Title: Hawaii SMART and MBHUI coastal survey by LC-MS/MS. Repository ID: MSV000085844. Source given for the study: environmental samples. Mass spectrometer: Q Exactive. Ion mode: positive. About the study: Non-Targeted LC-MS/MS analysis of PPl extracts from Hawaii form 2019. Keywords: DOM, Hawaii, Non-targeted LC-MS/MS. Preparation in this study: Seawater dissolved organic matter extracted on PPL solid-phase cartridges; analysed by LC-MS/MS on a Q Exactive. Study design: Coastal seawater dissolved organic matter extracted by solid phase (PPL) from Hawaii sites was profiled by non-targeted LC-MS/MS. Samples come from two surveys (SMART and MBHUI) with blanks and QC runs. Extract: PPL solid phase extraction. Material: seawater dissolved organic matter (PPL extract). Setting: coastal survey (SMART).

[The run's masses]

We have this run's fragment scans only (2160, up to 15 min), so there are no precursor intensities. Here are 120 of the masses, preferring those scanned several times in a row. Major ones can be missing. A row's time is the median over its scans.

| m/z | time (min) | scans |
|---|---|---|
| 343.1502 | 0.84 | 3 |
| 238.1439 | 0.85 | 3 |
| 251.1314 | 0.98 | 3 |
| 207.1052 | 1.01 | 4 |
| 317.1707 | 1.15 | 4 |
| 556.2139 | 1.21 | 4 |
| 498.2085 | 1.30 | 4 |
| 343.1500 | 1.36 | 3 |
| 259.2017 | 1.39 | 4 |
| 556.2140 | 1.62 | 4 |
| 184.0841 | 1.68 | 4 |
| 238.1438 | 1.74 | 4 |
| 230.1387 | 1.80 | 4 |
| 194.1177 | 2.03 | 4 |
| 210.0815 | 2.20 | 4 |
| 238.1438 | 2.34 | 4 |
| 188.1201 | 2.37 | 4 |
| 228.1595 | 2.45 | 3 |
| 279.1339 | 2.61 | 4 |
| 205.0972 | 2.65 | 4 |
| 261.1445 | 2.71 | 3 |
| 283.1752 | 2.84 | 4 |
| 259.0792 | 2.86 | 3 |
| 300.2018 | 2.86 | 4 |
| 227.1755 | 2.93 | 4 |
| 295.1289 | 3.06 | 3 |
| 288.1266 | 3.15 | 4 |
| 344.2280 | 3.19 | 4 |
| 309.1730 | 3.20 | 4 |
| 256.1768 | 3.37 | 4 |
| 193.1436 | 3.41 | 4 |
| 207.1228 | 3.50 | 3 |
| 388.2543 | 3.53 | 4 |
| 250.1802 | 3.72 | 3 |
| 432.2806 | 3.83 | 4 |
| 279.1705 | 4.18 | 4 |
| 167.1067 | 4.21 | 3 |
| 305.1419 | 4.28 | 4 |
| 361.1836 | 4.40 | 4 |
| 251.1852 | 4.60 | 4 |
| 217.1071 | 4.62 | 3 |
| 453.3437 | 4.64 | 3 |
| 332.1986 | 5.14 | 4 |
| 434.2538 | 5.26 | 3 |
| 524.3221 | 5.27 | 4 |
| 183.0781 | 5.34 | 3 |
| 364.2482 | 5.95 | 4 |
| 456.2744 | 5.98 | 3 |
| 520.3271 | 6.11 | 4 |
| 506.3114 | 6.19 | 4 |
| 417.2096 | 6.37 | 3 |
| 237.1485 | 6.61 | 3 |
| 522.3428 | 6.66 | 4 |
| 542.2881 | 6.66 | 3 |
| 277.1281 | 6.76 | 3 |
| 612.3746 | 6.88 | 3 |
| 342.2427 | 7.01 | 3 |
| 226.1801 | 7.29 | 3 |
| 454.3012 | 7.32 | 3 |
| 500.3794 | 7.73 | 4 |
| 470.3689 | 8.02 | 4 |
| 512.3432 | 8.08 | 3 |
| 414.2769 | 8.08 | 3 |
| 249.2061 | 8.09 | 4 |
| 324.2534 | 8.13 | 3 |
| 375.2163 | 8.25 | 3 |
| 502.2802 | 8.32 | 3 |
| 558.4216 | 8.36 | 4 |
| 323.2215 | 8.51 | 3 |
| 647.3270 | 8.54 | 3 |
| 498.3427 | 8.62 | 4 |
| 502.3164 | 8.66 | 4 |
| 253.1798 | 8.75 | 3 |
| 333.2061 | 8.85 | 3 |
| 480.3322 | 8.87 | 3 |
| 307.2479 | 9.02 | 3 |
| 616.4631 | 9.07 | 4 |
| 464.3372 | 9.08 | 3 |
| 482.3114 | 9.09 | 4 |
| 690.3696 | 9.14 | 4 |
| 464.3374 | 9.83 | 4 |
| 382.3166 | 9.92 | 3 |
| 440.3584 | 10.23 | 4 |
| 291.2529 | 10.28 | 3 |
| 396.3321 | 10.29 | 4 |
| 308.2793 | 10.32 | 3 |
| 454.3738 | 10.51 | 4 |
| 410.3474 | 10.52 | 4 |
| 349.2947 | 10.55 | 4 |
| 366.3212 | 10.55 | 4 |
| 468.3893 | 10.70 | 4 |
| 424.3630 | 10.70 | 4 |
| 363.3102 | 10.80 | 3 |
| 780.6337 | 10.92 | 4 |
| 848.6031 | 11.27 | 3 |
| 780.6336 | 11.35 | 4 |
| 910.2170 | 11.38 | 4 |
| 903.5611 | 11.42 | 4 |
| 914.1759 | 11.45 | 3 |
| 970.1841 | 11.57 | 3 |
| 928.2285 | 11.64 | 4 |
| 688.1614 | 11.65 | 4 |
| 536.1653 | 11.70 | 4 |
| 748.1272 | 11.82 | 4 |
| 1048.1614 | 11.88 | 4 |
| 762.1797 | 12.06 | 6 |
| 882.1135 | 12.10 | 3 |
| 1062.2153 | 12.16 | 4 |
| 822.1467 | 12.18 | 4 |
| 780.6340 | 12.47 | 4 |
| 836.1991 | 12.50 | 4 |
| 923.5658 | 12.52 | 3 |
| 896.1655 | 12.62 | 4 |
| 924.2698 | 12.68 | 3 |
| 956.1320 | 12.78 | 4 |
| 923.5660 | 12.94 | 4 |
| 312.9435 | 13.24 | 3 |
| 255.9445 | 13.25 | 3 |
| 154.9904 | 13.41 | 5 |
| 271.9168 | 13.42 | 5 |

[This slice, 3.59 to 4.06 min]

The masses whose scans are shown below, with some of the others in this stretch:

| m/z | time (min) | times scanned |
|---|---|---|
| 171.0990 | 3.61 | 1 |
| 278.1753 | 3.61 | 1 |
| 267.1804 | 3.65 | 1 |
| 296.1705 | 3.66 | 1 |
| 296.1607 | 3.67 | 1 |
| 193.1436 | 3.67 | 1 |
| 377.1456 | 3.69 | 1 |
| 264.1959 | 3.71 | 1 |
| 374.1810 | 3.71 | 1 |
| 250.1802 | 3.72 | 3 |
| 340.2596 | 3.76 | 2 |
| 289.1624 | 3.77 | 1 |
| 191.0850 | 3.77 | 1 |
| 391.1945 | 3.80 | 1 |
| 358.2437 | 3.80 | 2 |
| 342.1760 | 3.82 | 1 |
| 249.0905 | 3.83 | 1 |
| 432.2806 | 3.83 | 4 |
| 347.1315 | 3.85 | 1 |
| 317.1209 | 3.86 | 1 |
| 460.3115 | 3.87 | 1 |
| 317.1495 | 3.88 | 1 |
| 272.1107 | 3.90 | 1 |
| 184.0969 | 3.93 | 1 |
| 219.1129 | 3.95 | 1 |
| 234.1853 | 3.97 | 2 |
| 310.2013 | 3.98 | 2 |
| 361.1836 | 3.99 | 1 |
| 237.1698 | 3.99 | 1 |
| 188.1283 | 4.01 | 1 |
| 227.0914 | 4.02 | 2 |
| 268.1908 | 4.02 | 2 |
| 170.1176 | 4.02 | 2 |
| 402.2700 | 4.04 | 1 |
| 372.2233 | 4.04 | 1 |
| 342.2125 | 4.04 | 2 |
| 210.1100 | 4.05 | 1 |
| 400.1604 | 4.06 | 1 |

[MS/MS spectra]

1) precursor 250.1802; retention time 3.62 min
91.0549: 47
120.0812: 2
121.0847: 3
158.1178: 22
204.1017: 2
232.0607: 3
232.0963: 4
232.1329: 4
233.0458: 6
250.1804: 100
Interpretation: Ion formula C15H24NO2+; adduct and structure open.
Ranked candidates for C15H23NO2 [M+H]+:
8-(benzylamino)octanoic acid, O=C(O)CCCCCCCNCc1ccccc1 27%
6-(1-phenylpropan-2-ylamino)hexanoic acid, CC(Cc1ccccc1)NCCCCCC(=O)O 10%
other 63%
Peaks:
250.1804 C15H24NO2+ (precursor)
158.1178 C8H16NO2+ (loss of C7H8)
120.0812 C8H10N+ (loss of C7H14O2)
91.0549 C7H7+ (loss of C8H17NO2)

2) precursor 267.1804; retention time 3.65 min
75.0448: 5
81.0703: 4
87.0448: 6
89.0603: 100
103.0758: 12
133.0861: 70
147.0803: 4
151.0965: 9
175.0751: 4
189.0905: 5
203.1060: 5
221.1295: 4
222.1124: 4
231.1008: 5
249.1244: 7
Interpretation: C12H27O6+; most likely C12H26O6 as [M+H]+. No structure assigned.
Peaks:
151.0965 C6H15O4+ (loss of C6H12O2)
133.0861 C6H13O3+ (loss of C6H14O3)
103.0758 C5H11O2+ (loss of C7H16O4)
89.0603 C4H9O2+ (loss of C8H18O4)
87.0448 C4H7O2+
81.0703 C6H9+
75.0448 C3H7O2+ (loss of C9H20O4)

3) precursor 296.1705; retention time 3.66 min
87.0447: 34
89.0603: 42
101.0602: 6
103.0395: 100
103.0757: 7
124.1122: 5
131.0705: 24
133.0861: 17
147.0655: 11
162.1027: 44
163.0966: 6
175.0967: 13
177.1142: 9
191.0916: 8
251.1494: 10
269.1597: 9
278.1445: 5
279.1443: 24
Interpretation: Tentatively 1,4,7,10,13,16-hexaoxacyclooctadecan-2-one, O=C1COCCOCCOCCOCCOCCO1 (C12H22O7, [M+NH4]+).
Ranked candidates for C12H22O7 [M+NH4]+:
1,4,7,10,13,16-hexaoxacyclooctadecan-2-one, O=C1COCCOCCOCCOCCOCCO1 65%
other 35%
Peaks:
279.1443 C12H23O7+ (loss of NH3)
269.1597 C11H25O7+ (loss of HCN)
251.1494 C11H23O6+ (loss of CH3NO)
191.0916 C8H15O5+ (loss of C4H11NO2)
175.0967 C8H15O4+ (loss of C4H11NO3)
163.0966 C7H15O4+ (loss of C5H11NO3)
147.0655 C6H11O4+ (loss of C6H15NO3)
133.0861 C6H13O3+ (loss of C6H13NO4)
131.0705 C6H11O3+ (loss of C6H15NO4)
103.0757 C5H11O2+ (loss of C7H15NO5)
103.0395 C4H7O3+ (loss of C8H19NO4)
101.0602 C5H9O2+ (loss of C7H17NO5)
89.0603 C4H9O2+
87.0447 C4H7O2+

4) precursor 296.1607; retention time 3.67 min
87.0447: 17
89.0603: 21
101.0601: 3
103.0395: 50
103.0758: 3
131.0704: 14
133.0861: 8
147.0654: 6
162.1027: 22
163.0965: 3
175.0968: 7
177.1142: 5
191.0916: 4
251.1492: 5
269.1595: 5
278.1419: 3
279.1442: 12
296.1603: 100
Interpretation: Tentative composition C14H22N3O4+. The call may need more than this one scan.
Ranked candidates for C14H18N2O4 [M+NH4]+:
tyrosyl-proline, NC(Cc1ccc(O)cc1)C(=O)N1CCCC1C(=O)O 8%
prolyltyrosine, O=C(O)C(Cc1ccc(O)cc1)NC(=O)C1CCCN1 3%
other 89%
Peaks:
296.1603 C14H22N3O4+ (precursor)
175.0968 C8H15O4+ (loss of C6H7N3)
163.0965 C7H15O4+ (loss of C7H7N3)
162.1027 C9H12N3+ (loss of C5H10O4)
147.0654 C6H11O4+ (loss of C8H11N3)
131.0704 C6H11O3+ (loss of C8H11N3O)
103.0758 C5H11O2+ (loss of C9H11N3O2)
103.0395 C4H7O3+ (loss of C10H15N3O)
101.0601 C5H9O2+ (loss of C9H13N3O2)
87.0447 C4H7O2+

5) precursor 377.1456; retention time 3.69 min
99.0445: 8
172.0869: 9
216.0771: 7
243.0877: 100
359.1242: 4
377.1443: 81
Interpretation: Level 3: C17H20N4O6 | [M+H]+ | Riboflavin or isomer | OC(Cn1c2nc(=O)[nH]c(=O)c-2nc2cc(C)c(C)cc21)C(O)C(O)CO.
Peaks:
377.1443 C17H21N4O6+ (precursor)
216.0771 C11H10N3O2+ (loss of C6H11NO4)
172.0869 C10H10N3+
99.0445 C5H7O2+

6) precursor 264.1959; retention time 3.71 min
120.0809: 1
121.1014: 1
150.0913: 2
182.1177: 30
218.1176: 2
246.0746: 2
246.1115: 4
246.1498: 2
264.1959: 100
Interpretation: Tentative composition C16H26NO2+.
Peaks:
264.1959 C16H26NO2+ (precursor)
182.1177 C10H16NO2+ (loss of C6H10)
150.0913 C9H12NO+ (loss of C7H14O)
121.1014 C9H13+ (loss of C7H13NO2)
120.0809 C8H10N+ (loss of C8H16O2)

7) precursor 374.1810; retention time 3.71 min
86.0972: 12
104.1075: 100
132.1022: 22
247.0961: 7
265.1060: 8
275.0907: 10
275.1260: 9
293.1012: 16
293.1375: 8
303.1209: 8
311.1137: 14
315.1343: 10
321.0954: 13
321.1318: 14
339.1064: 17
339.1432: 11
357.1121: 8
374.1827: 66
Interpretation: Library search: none. Formula: undetermined. Low-mass fragments fit 132.1022 C6H14NO2+, 104.1075 C5H14NO+.

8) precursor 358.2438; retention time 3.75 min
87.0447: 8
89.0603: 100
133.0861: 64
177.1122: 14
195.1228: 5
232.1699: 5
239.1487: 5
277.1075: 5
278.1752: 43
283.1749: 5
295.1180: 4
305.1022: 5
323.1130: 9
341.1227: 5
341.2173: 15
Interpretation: C15H36NO8+; most likely C15H32O8 as [M+NH4]+. No structure assigned.
Ranked candidates for C15H32O8 [M+NH4]+:
COCCOCCOCCOCCOCCOCCOCCO 8%
OCCCOCCOCCOCCOCCOCCOCCO 5%
other 87%
Peaks:
341.2173 C15H33O8+ (loss of NH3)
283.1749 C12H27O7+ (loss of C3H9NO)
239.1487 C10H23O6+ (loss of C5H13NO2)
195.1228 C8H19O5+ (loss of C7H17NO3)
177.1122 C8H17O4+
133.0861 C6H13O3+
89.0603 C4H9O2+
87.0447 C4H7O2+

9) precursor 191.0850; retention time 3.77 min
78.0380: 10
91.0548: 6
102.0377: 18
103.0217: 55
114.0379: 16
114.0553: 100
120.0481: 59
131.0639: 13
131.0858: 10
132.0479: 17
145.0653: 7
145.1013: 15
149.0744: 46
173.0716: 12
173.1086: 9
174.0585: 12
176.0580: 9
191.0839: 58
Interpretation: C7H15N2O2S+; most likely C7H14N2O2S as [M+H]+. No structure assigned.
Ranked candidates for C7H14N2O2S [M+H]+:
S-[2-(3-aminopropanoylamino)ethyl] ethanethioate, CC(=O)SCCNC(=O)CCN 38%
CC(=O)NCCC(=O)SCCN (in silico) 4%
other 58%
Peaks:
191.0839 C7H15N2O2S+ (precursor)
174.0585 C7H12NO2S+ (loss of NH3)
149.0744 C5H13N2OS+ (loss of C2H2O)
132.0479 C5H10NOS+ (loss of C2H5NO)
131.0639 C5H11N2S+ (loss of C2H4O2)
120.0481 C4H10NOS+ (loss of C3H5NO)
114.0553 C5H8NO2+ (loss of C2H7NS)
114.0379 C5H8NS+ (loss of C2H7NO2)
103.0217 C4H7OS+ (loss of C3H8N2O)
102.0377 C4H8NS+ (loss of C3H7NO2)
91.0548 C7H7+
78.0380 C2H8NS+ (loss of C5H7NO2)

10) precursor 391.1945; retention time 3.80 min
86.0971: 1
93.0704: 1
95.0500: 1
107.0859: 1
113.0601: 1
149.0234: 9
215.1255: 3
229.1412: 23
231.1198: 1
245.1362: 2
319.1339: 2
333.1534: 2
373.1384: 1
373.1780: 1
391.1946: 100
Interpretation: C16H32NaO9+; most likely C16H32O9 as [M+Na]+. No structure assigned.
Peaks:
391.1946 C16H32NaO9+ (precursor)
333.1534 C13H26NaO8+ (loss of C3H6O)
245.1362 C10H22NaO5+ (loss of C6H10O4)
229.1412 C10H22NaO4+ (loss of C6H10O5)
215.1255 C9H20NaO4+ (loss of C7H12O5)
149.0234 C8H5O3+
113.0601 C6H9O2+
107.0859 C8H11+
95.0500 C6H7O+
93.0704 C7H9+

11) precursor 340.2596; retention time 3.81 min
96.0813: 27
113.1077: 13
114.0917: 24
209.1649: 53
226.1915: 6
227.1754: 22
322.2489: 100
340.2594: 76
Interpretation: [M+H]+ of C18H33N3O3, probably O=C1CCCCCNC(=O)CCCCCNC(=O)CCCCCN1.
Ranked candidates for C18H33N3O3 [M+H]+:
O=C1CCCCCNC(=O)CCCCCNC(=O)CCCCCN1 75%
other 25%
Peaks:
340.2594 C18H34N3O3+ (precursor)
322.2489 C18H32N3O2+ (loss of H2O)
227.1754 C12H23N2O2+ (loss of C6H11NO)
226.1915 C12H24N3O+ (loss of C6H10O2)
209.1649 C12H21N2O+ (loss of C6H13NO2)
114.0917 C6H12NO+
113.1077 C6H13N2+
96.0813 C6H10N+

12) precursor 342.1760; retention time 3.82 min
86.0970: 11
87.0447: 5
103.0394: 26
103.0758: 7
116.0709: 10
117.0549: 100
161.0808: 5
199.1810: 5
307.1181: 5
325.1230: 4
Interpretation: [M+NH4]+ of C13H24O9; a weak lead is COC(=O)COCCOCCOCCOCCOCC(=O)O or something close to it.
Ranked candidates for C13H24O9 [M+NH4]+:
COC(=O)COCCOCCOCCOCCOCC(=O)O 24%
other 76%
Peaks:
161.0808 C7H13O4+ (loss of C6H15NO5)
117.0549 C5H9O3+
103.0758 C5H11O2+
103.0394 C4H7O3+
87.0447 C4H7O2+

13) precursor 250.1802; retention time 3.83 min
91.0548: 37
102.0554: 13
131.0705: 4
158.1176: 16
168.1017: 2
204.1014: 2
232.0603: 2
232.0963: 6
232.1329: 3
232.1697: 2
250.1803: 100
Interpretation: Tentatively 6-(1-phenylpropan-2-ylamino)hexanoic acid, CC(Cc1ccccc1)NCCCCCC(=O)O (C15H23NO2, [M+H]+).
Ranked candidates for C15H23NO2 [M+H]+:
6-(1-phenylpropan-2-ylamino)hexanoic acid, CC(Cc1ccccc1)NCCCCCC(=O)O 51%
4-methyl-2-(1-phenylpropan-2-ylamino)pentanoic acid, CC(C)CC(NC(C)Cc1ccccc1)C(=O)O 5%
other 44%
Peaks:
250.1803 C15H24NO2+ (precursor)
232.1697 C15H22NO+ (loss of H2O)
168.1017 C9H14NO2+ (loss of C6H10)
158.1176 C8H16NO2+ (loss of C7H8)
102.0554 C4H8NO2+ (loss of C11H16)
91.0548 C7H7+ (loss of C8H17NO2)

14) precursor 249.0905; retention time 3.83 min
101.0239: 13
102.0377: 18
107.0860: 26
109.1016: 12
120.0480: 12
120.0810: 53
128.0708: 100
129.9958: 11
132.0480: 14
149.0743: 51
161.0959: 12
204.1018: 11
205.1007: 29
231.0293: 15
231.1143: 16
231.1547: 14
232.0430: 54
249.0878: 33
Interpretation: Tentative composition C9H17N2O4S+.
Peaks:
205.1007 C8H17N2O2S+ (loss of CO2)
149.0743 C5H13N2OS+ (loss of C4H4O3)
132.0480 C5H10NOS+ (loss of C4H7NO3)
129.9958 C4H4NO2S+ (loss of C5H13NO2)
128.0708 C6H10NO2+ (loss of C3H7NO2S)
120.0810 C8H10N+
120.0480 C4H10NOS+ (loss of C5H7NO3)
109.1016 C8H13+ (loss of CH4N2O4S)
107.0860 C8H11+ (loss of CH6N2O4S)
102.0377 C4H8NS+ (loss of C5H9NO4)
101.0239 C4H5O3+ (loss of C5H12N2OS)

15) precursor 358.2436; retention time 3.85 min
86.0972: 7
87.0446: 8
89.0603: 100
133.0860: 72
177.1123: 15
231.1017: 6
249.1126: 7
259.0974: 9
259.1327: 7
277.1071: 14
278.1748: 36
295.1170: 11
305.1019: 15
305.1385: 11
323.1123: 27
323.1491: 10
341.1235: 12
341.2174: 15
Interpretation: C15H36NO8+; most likely C15H32O8 as [M+NH4]+. No structure assigned.
Ranked candidates for C15H32O8 [M+NH4]+:
COCCOCCOCCOCCOCCOCCOCCO 8%
OCCCOCCOCCOCCOCCOCCOCCO 5%
other 87%
Peaks:
341.2174 C15H33O8+ (loss of NH3)
177.1123 C8H17O4+
133.0860 C6H13O3+
89.0603 C4H9O2+
87.0446 C4H7O2+

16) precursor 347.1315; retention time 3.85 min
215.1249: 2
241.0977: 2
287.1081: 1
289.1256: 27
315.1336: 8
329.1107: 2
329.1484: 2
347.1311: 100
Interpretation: Appears at about the same time as scan 12, and together they fit one molecule, C13H24O9, as [M+NH4]+ there and [M+Na]+ here. That would make the ion C13H24NaO9+.
Peaks:
347.1311 C13H24NaO9+ (precursor)
289.1256 C11H22NaO7+ (loss of C2H2O2)
215.1249 C9H20NaO4+ (loss of C4H4O5)

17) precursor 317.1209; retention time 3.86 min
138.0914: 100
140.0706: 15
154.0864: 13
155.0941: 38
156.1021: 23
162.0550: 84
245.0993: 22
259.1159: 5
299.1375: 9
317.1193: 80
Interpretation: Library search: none. Formula: undetermined. Low-mass fragments fit 156.1021 C8H14NO2+, 154.0864 C8H12NO2+, 140.0706 C7H10NO2+, 138.0914 C8H12NO+.

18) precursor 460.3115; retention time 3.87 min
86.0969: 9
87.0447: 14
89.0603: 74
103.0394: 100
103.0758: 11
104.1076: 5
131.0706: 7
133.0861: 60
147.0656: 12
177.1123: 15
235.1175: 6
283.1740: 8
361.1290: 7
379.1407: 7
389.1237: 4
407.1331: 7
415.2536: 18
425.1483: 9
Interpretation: C20H46NO10+; most likely C20H42O10 as [M+NH4]+. No structure assigned.
Peaks:
415.2536 C18H39O10+ (loss of C2H7N)
235.1175 C10H19O6+
177.1123 C8H17O4+
147.0656 C6H11O4+
133.0861 C6H13O3+
131.0706 C6H11O3+
103.0758 C5H11O2+
103.0394 C4H7O3+
89.0603 C4H9O2+
87.0447 C4H7O2+

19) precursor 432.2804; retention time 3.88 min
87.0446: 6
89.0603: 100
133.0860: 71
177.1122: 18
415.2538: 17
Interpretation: [M+NH4]+ of C18H38O10, probably Nonaethylene glycol, OCCOCCOCCOCCOCCOCCOCCOCCOCCO.
Ranked candidates for C18H38O10 [M+NH4]+:
Nonaethylene glycol, OCCOCCOCCOCCOCCOCCOCCOCCOCCO 88%
other 12%
Peaks:
415.2538 C18H39O10+ (loss of NH3)
177.1122 C8H17O4+
133.0860 C6H13O3+
89.0603 C4H9O2+
87.0446 C4H7O2+

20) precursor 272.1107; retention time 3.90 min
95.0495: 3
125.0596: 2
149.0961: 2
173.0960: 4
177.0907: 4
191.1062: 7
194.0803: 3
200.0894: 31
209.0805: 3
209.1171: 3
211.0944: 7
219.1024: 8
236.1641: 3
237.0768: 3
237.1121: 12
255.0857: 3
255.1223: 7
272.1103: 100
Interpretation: Tentative composition C10H19NNaO6+.

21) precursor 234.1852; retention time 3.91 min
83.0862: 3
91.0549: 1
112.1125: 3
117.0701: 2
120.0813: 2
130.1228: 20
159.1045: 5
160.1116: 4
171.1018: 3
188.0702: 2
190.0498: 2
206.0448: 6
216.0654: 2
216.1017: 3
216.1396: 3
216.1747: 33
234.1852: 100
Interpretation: C15H24NO+; most likely C15H23NO as [M+H]+. No structure assigned.
Peaks:
234.1852 C15H24NO+ (precursor)
216.1747 C15H22N+ (loss of H2O)
160.1116 C11H14N+ (loss of C4H10O)
159.1045 C11H13N+•
130.1228 C7H16NO+ (loss of C8H8)
120.0813 C8H10N+ (loss of C7H14O)
117.0701 C9H9+ (loss of C6H15NO)
112.1125 C7H14N+ (loss of C8H10O)
91.0549 C7H7+ (loss of C8H17NO)
83.0862 C6H11+ (loss of C9H13NO)

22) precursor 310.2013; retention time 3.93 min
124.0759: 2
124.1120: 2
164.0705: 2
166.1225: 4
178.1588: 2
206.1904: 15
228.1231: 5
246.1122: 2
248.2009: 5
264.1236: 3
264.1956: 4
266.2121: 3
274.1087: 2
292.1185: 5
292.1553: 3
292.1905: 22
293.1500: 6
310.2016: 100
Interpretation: Ion formula C17H28NO4+; adduct and structure open.
Peaks:
310.2016 C17H28NO4+ (precursor)
292.1905 C17H26NO3+ (loss of H2O)
266.2121 C16H28NO2+ (loss of CO2)
264.1956 C16H26NO2+ (loss of CH2O2)
248.2009 C16H26NO+ (loss of CH2O3)
228.1231 C11H18NO4+ (loss of C6H10)
206.1904 C14H24N+ (loss of C3H4O4)
178.1588 C12H20N+ (loss of C5H8O4)
166.1225 C10H16NO+ (loss of C7H12O3)
164.0705 C9H10NO2+ (loss of C8H18O2)
124.1120 C8H14N+ (loss of C9H14O4)
124.0759 C7H10NO+ (loss of C10H18O3)

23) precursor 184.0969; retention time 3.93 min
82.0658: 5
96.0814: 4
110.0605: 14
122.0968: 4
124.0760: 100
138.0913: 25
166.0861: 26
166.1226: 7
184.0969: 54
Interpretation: Ion formula C9H14NO3+; adduct and structure open.
Peaks:
184.0969 C9H14NO3+ (precursor)
166.0861 C9H12NO2+ (loss of H2O)
138.0913 C8H12NO+ (loss of CH2O2)
124.0760 C7H10NO+ (loss of C2H4O2)
122.0968 C8H12N+ (loss of CH2O3)
110.0605 C6H8NO+ (loss of C3H6O2)
96.0814 C6H10N+ (loss of C3H4O3)
82.0658 C5H8N+ (loss of C4H6O3)

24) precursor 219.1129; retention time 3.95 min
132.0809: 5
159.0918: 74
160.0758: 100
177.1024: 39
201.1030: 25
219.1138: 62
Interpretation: [M+H]+ of C12H14N2O2; a weak lead is N-Acetylserotonin, CC(=O)NCCc1c[nH]c2ccc(O)cc12 or something close to it.
Ranked candidates for C12H14N2O2 [M+H]+:
N-Acetylserotonin, CC(=O)NCCc1c[nH]c2ccc(O)cc12 10%
N-[2-(2-oxo-1,3-dihydroindol-3-yl)ethyl]acetamide, CC(=O)NCCC1C(=O)Nc2ccccc21 9%
1-acetyl-1,2,3,3a,8,8ahexahydropyrrolo[2,3-b]indol-3a-ol, CC(=O)N1CCC2(O)c3ccccc3NC12 4%
other 77%
Peaks:
219.1138 C12H15N2O2+ (precursor)
201.1030 C12H13N2O+ (loss of H2O)
177.1024 C10H13N2O+ (loss of C2H2O)
160.0758 C10H10NO+ (loss of C2H5NO)
159.0918 C10H11N2+ (loss of C2H4O2)
132.0809 C9H10N+ (loss of C3H5NO2)

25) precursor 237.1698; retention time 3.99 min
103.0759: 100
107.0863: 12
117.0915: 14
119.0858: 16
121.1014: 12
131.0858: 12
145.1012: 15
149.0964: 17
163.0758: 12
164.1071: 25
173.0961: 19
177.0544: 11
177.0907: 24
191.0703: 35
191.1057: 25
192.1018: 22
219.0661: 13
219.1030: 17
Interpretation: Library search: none. Formula: undetermined. Low-mass fragments fit 164.1071 C10H14NO+, 117.0915 C6H13O2+, 107.0863 C8H11+, 103.0759 C5H11O2+.

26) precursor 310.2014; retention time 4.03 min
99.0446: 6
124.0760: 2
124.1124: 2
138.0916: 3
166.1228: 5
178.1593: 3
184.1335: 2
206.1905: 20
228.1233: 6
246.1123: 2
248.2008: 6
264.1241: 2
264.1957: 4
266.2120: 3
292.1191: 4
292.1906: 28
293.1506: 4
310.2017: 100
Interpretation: Ion formula C17H28NO4+; adduct and structure open.
Peaks:
310.2017 C17H28NO4+ (precursor)
292.1906 C17H26NO3+ (loss of H2O)
266.2120 C16H28NO2+ (loss of CO2)
264.1957 C16H26NO2+ (loss of CH2O2)
248.2008 C16H26NO+ (loss of CH2O3)
228.1233 C11H18NO4+ (loss of C6H10)
206.1905 C14H24N+ (loss of C3H4O4)
184.1335 C10H18NO2+ (loss of C7H10O2)
178.1593 C12H20N+ (loss of C5H8O4)
166.1228 C10H16NO+ (loss of C7H12O3)
138.0916 C8H12NO+ (loss of C9H16O3)
124.1124 C8H14N+ (loss of C9H14O4)
124.0760 C7H10NO+ (loss of C10H18O3)
99.0446 C5H7O2+

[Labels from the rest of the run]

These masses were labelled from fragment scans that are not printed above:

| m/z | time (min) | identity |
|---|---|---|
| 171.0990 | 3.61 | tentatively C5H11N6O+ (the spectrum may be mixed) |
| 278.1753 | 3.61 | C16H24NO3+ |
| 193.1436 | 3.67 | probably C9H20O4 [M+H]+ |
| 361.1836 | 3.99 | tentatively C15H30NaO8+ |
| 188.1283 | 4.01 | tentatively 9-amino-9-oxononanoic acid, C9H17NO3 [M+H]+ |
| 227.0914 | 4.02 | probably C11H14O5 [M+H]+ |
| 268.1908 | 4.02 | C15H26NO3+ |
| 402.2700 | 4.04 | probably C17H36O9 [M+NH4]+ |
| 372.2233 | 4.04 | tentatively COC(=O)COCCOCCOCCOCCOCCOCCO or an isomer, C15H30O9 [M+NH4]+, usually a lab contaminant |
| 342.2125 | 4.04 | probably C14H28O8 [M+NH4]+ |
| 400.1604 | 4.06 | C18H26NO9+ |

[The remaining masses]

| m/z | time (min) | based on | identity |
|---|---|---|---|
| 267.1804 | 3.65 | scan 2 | probably C12H26O6 [M+H]+ |
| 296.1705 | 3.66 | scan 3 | tentatively 1,4,7,10,13,16-hexaoxacyclooctadecan-2-one, C12H22O7 [M+NH4]+, usually a lab contaminant |
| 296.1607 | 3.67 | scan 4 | tentatively C14H22N3O4+ |
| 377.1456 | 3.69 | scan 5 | tentatively Riboflavin or an isomer, C17H20N4O6 [M+H]+ |
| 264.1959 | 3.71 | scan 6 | tentatively C16H26NO2+ |
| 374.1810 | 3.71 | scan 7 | not assigned |
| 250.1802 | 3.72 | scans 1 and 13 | tentatively 6-(1-phenylpropan-2-ylamino)hexanoic acid, C15H23NO2 [M+H]+ |
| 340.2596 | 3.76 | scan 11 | likely O=C1CCCCCNC(=O)CCCCCNC(=O)CCCCCN1, C18H33N3O3 [M+H]+, usually a lab contaminant |
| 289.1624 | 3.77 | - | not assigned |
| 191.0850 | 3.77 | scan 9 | probably C7H14N2O2S [M+H]+ |
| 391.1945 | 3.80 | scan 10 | probably C16H32O9 [M+Na]+ |
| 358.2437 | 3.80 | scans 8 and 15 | probably C15H32O8 [M+NH4]+ |
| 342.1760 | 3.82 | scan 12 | tentatively COC(=O)COCCOCCOCCOCCOCC(=O)O or an isomer, C13H24O9 [M+NH4]+, usually a lab contaminant |
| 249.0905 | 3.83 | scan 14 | tentatively C9H17N2O4S+ |
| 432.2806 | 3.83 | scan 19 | likely Nonaethylene glycol, C18H38O10 [M+NH4]+, usually a lab contaminant |
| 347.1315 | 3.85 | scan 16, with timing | probably [M+Na]+ of the molecule that gives 342.1760 (tentatively COC(=O)COCCOCCOCCOCCOCC(=O)O or an isomer), usually a lab contaminant |
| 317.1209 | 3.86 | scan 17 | not assigned |
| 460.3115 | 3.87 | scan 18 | probably C20H42O10 [M+NH4]+, in a PEG-type series, so probably a contaminant |
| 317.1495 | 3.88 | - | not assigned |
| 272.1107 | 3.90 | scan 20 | tentatively C10H19NNaO6+ |
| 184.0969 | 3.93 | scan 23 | C9H14NO3+ |
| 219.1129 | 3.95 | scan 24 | tentatively N-Acetylserotonin or an isomer, C12H14N2O2 [M+H]+ |
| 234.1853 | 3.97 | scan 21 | probably C15H23NO [M+H]+ |
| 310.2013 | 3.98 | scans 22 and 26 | C17H28NO4+ |
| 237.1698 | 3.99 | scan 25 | not assigned |
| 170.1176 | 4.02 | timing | probably [M+H-H2O]+ of the molecule that gives 188.1283 (tentatively 9-amino-9-oxononanoic acid) |
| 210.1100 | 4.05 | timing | probably [M+Na]+ of the molecule that gives 188.1283 (tentatively 9-amino-9-oxononanoic acid) |

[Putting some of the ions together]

- At 3.82 min, 2 masses probably come from one molecule, tentatively COC(=O)COCCOCCOCCOCCOCC(=O)O or an isomer (C13H24O9), usually a lab contaminant: 342.1760 [M+NH4]+ and 347.1315 [M+Na]+.
- At 4.01 min, 3 masses probably come from one molecule, tentatively 9-amino-9-oxononanoic acid (C9H17NO3): 188.1283 [M+H]+, 210.1100 [M+Na]+ and 170.1176 [M+H-H2O]+.